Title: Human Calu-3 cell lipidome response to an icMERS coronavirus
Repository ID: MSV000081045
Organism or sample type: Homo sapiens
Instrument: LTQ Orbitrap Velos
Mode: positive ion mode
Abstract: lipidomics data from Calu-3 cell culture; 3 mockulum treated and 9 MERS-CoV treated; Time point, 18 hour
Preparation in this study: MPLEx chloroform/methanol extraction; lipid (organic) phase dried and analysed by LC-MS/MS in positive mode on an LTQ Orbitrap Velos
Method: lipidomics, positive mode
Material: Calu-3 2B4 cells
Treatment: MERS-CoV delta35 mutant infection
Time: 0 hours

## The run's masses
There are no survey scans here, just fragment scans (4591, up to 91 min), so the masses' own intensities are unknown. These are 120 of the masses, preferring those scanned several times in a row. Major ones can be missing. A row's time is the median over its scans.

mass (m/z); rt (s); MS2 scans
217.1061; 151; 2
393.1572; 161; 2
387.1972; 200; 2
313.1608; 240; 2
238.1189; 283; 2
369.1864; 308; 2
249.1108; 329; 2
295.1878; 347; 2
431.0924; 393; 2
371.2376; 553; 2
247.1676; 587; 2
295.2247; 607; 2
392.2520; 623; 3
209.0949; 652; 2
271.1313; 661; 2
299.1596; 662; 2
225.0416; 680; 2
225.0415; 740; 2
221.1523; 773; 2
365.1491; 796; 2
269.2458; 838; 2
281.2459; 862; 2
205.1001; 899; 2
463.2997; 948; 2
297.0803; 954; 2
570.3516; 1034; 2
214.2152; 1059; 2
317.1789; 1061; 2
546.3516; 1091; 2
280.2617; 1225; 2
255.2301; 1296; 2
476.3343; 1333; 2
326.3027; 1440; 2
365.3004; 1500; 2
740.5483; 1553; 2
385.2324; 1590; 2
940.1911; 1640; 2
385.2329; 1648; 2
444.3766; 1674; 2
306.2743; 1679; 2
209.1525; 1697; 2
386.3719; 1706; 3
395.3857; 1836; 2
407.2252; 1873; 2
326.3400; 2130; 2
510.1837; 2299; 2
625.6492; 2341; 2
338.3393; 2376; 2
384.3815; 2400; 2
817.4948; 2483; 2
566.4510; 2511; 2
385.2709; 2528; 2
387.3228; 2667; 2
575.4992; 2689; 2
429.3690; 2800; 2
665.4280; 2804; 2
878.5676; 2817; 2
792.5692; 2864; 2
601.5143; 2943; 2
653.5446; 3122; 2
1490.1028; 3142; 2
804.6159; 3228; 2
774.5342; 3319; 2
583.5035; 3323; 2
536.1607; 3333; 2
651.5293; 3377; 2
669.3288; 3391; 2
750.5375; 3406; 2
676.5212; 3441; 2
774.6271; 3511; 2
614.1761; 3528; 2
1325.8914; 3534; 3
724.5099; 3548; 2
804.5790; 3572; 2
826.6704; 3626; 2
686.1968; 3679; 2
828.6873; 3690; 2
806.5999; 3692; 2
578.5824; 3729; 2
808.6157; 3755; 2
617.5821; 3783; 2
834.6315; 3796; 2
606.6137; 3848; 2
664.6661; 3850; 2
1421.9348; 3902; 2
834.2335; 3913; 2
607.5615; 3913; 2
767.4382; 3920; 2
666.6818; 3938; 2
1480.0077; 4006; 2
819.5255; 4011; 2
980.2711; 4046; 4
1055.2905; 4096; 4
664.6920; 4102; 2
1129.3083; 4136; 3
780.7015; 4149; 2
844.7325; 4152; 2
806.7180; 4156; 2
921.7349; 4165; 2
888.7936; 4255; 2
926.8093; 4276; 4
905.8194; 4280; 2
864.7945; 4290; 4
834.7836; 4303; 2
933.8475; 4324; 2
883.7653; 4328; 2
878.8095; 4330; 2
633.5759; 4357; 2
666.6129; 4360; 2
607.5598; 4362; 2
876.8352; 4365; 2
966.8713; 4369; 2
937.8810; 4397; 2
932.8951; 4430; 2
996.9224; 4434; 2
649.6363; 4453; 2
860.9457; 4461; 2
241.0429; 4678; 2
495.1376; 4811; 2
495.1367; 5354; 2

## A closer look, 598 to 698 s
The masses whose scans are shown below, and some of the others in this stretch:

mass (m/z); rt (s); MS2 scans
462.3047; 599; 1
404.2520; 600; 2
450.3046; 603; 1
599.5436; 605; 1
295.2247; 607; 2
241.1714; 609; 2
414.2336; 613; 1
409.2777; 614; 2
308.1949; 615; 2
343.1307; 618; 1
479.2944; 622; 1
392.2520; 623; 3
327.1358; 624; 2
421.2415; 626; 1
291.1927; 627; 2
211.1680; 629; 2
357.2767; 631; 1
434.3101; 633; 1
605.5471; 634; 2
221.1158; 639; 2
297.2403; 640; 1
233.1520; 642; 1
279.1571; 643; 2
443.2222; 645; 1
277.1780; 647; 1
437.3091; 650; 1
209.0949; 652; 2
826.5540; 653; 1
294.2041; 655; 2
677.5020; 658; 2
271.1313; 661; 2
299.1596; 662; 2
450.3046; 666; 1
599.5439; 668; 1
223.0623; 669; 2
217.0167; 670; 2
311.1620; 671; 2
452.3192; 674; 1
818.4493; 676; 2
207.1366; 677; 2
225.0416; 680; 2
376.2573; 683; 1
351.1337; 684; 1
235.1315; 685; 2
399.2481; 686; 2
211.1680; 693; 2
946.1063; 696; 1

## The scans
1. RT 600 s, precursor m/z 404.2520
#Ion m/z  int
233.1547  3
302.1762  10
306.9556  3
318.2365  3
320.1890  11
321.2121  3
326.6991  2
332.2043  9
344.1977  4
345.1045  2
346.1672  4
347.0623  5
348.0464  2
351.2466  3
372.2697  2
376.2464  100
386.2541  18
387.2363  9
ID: Best ion formula, uncertain: C22H34N3O4+. This scan alone may not settle the call.

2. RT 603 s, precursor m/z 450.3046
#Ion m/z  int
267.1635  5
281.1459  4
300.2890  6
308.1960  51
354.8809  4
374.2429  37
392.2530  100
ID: No annotation.

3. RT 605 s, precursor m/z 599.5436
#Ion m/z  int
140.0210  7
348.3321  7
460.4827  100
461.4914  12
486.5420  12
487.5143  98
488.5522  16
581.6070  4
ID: Best ion formula, uncertain: C35H67N8+. This scan alone may not settle the call.

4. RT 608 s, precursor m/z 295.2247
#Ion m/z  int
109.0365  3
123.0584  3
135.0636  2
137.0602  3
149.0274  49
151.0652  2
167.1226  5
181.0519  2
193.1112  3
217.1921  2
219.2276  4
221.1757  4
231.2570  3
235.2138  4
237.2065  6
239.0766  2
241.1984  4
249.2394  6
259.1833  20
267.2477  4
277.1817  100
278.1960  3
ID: Ion formula C18H31O3+; adduct and structure open. This scan alone may not settle the call. Some main peaks are unassigned, so the spectrum may be mixed.

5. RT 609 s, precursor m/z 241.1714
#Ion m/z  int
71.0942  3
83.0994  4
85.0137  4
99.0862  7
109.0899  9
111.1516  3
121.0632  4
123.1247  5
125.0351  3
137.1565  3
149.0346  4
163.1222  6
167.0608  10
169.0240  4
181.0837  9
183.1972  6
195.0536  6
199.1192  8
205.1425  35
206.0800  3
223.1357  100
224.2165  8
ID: Ion formula C13H25N2S+; adduct and structure open. This scan alone may not settle the call. Some main peaks are unassigned, so the spectrum may be mixed.

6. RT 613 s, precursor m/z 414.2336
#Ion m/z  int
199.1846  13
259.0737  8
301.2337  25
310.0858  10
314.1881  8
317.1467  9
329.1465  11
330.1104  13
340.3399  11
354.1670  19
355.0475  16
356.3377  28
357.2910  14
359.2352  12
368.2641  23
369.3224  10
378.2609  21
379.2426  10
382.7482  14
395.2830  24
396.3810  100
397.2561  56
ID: Ion formula C21H33N3NaO4+; adduct and structure open. This ion alone may not settle the call.

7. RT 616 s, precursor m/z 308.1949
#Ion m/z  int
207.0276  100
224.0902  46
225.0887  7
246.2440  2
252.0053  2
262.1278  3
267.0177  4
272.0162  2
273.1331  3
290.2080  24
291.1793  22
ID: Ion formula C16H26N3O3+; adduct and structure open. This scan alone may not settle the call. Some main peaks are unassigned, so the spectrum may be mixed.

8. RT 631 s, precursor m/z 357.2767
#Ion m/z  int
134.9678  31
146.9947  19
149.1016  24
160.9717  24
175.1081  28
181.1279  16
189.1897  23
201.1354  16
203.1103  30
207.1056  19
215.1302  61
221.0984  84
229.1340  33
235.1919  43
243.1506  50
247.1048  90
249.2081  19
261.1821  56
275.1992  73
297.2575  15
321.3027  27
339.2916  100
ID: Ion formula C24H37O2+; adduct and structure open. This scan alone may not settle the call. Some main peaks are unassigned, so the spectrum may be mixed.

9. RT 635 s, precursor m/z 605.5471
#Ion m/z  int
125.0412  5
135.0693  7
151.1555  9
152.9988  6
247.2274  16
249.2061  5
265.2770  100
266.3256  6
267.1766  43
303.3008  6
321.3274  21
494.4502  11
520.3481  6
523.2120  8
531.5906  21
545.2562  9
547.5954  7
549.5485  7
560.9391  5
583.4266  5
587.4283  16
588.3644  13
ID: Ion formula C39H73O4+; adduct and structure open. This scan alone may not settle the call.

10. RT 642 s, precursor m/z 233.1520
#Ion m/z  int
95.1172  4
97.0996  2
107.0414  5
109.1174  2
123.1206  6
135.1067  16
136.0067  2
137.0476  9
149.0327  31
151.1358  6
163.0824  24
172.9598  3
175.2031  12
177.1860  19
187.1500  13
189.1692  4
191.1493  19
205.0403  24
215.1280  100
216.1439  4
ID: Best ion formula, uncertain: C15H21O2+. This scan alone may not settle the call. Some main peaks are unassigned, so the spectrum may be mixed.

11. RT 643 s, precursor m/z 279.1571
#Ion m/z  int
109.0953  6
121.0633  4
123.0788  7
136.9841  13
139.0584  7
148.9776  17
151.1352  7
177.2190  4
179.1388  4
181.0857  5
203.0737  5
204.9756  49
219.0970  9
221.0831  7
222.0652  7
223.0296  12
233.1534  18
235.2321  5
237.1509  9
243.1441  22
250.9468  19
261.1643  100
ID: Best ion formula, uncertain: C16H23O4+. Some main peaks are unassigned, so the spectrum may be mixed.

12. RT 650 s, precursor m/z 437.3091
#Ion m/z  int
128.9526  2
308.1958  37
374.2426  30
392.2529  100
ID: Best ion formula, uncertain: C23H41N4O4+.
Annotated peaks:
m/z 392.2529 C21H34N3O4+ (C2H7N lost)
m/z 374.2426 C21H32N3O3+
m/z 308.1958 C16H26N3O3+ (C7H15NO lost)

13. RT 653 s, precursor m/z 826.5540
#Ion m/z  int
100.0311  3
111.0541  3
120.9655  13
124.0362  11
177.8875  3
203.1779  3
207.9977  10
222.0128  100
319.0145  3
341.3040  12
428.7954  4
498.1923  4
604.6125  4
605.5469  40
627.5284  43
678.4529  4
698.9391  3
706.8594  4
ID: Best ion formula, uncertain: C43H82NNaO10P+.
Annotated peaks:
m/z 627.5284 C39H72NaO4+ (C4H10NO6P lost)
m/z 341.3040 C21H41O3+
m/z 222.0128 C4H10NNaO6P+
m/z 207.9977 C3H8NNaO6P+
m/z 124.0362 C4H7NNaO2+
Structure candidates for C43H82NO10P [M+Na]+, most likely first:
0.07 CCCCCCCCC=CCCCCCCCC(=O)OC(COC(=O)CCCCCCCCCCCCCCCCC)COP(=O)(O)OCCNCC(=O)O
0.06 PT(18:0/18:1(9Z)), CCCCCCCCC=CCCCCCCCC(=O)OC(COC(=O)CCCCCCCCCCCCCCCCC)COP(=O)(O)OC(C)C(N)C(=O)O
0.87 not listed

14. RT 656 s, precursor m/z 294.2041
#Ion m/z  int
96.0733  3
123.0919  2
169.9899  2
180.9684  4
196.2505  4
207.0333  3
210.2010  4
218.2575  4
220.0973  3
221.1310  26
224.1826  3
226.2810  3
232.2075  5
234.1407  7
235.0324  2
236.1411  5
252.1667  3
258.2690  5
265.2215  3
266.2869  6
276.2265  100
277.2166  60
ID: Best ion formula, uncertain: C17H28NO3+. Some main peaks are unassigned, so the spectrum may be mixed.

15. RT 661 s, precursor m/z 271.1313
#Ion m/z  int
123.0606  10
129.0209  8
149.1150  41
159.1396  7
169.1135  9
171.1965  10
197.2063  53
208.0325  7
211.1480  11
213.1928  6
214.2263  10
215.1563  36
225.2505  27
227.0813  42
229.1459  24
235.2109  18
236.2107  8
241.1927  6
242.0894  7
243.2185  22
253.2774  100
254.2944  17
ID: Ion formula C17H19O3+; adduct and structure open. This scan alone may not settle the call. Some main peaks are unassigned, so the spectrum may be mixed.

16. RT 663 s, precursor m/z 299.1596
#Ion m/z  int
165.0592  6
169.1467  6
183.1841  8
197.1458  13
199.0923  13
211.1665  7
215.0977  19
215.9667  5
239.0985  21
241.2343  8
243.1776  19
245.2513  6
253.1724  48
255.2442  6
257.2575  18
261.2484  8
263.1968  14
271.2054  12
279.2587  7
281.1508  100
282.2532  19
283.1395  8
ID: Ion formula C17H24NaO3+; adduct and structure open. This ion alone may not settle the call. Some main peaks are unassigned, so the spectrum may be mixed.

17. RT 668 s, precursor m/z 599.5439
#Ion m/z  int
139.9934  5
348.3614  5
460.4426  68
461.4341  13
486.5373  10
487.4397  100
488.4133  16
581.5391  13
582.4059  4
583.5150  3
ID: Ion formula C35H67N8+; adduct and structure open. This scan alone may not settle the call.

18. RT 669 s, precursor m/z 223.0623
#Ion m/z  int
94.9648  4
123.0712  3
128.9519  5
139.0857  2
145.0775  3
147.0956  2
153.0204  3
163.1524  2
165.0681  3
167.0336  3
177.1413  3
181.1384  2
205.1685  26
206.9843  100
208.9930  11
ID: Reads as siloxane background ion. This scan alone may not settle the call.

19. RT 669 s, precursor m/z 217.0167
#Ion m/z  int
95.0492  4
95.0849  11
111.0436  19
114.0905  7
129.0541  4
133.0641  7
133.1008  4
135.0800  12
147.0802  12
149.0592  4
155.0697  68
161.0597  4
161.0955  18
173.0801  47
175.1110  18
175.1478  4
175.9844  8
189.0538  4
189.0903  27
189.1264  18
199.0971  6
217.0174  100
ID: Low-mass fragments fit 129.0541 C6H9O3+, 111.0436 C6H7O2+, 95.0492 C6H7O+.

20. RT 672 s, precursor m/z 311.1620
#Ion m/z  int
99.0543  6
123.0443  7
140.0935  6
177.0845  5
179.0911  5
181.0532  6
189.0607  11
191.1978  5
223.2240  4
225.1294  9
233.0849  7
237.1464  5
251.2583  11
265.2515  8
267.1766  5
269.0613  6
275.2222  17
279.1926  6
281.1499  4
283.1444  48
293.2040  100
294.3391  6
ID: Ion formula C20H23O3+; adduct and structure open. This scan alone may not settle the call. Some main peaks are unassigned, so the spectrum may be mixed.

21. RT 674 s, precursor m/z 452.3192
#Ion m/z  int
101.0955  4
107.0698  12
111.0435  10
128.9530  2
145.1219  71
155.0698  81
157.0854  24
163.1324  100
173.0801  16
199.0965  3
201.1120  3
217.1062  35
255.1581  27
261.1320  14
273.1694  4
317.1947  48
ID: Likely Bis[2-(2-butoxyethoxy)ethyl] hexandioate, CCCCOCCOCCOC(=O)CCCCC(=O)OCCOCCOCCCC (C22H42O8, [M+NH4]+).
Annotated peaks:
m/z 217.1062 C10H17O5+
m/z 173.0801 C8H13O4+
m/z 163.1324 C8H19O3+
m/z 157.0854 C8H13O3+
m/z 155.0698 C8H11O3+
m/z 145.1219 C8H17O2+
m/z 111.0435 C6H7O2+
m/z 107.0698 C4H11O3+
m/z 101.0955 C6H13O+
Structure candidates for C22H42O8 [M+NH4]+, most likely first:
0.72 Bis[2-(2-butoxyethoxy)ethyl] hexandioate, CCCCOCCOCCOC(=O)CCCCC(=O)OCCOCCOCCCC
0.07 bis[2-[2-(2-methylpropoxy)ethoxy]ethyl] hexanedioate, CC(C)COCCOCCOC(=O)CCCCC(=O)OCCOCCOCC(C)C
0.03 bis[2-(2-butoxyethoxy)ethyl] 3-methylpentanedioate, CCCCOCCOCCOC(=O)CC(C)CC(=O)OCCOCCOCCCC
0.18 not listed

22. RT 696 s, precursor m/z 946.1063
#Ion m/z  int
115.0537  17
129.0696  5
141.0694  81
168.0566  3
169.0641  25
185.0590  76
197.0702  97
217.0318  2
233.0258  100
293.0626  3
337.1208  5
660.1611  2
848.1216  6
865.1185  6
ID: Low-mass fragments fit 141.0694 C11H9+, 129.0696 C10H9+, 115.0537 C9H7+.

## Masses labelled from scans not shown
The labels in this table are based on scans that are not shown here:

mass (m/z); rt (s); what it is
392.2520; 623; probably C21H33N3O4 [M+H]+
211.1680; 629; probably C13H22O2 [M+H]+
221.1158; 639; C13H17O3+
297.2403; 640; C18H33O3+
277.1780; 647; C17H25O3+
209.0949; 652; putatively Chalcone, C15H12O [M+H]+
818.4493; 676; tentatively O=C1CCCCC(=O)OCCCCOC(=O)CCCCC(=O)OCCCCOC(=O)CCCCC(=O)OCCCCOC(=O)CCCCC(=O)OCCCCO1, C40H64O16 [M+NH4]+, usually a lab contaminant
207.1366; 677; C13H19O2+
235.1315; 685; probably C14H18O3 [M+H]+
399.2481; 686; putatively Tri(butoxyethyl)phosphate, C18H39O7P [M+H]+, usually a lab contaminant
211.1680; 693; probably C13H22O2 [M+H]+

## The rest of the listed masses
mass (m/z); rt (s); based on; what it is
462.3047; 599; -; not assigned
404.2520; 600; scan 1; tentatively C22H34N3O4+
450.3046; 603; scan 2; not assigned
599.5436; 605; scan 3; tentatively C35H67N8+
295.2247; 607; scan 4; probably C18H31O3+ (the spectrum may be mixed)
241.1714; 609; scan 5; probably C13H25N2S+ (the spectrum may be mixed)
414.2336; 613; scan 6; probably C21H33N3NaO4+
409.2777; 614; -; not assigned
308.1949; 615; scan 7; probably C16H26N3O3+ (the spectrum may be mixed)
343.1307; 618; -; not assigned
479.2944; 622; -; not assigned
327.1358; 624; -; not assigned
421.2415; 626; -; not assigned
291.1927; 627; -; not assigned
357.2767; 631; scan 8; probably C24H37O2+ (the spectrum may be mixed)
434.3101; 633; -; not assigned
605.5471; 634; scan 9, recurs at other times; probably C39H73O4+ (perhaps background, or a peak's tail)
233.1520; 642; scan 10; tentatively C15H21O2+ (the spectrum may be mixed)
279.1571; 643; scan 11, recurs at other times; tentatively C16H23O4+ (the spectrum may be mixed) (perhaps background, or a peak's tail)
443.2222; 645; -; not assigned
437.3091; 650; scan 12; tentatively C23H41N4O4+
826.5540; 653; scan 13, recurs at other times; tentatively C43H82NNaO10P+ (perhaps background, or a peak's tail)
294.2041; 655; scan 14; tentatively C17H28NO3+ (the spectrum may be mixed)
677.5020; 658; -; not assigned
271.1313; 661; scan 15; probably C17H19O3+ (the spectrum may be mixed)
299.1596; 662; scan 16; probably C17H24NaO3+ (the spectrum may be mixed)
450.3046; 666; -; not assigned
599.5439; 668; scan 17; probably C35H67N8+
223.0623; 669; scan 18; probably a siloxane background ion
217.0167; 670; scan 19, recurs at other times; not assigned (perhaps background, or a peak's tail)
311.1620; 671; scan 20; probably C20H23O3+ (the spectrum may be mixed)
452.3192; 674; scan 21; likely Bis[2-(2-butoxyethoxy)ethyl] hexandioate, C22H42O8 [M+NH4]+, usually a lab contaminant
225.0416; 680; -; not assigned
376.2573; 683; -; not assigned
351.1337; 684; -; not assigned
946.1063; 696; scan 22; not assigned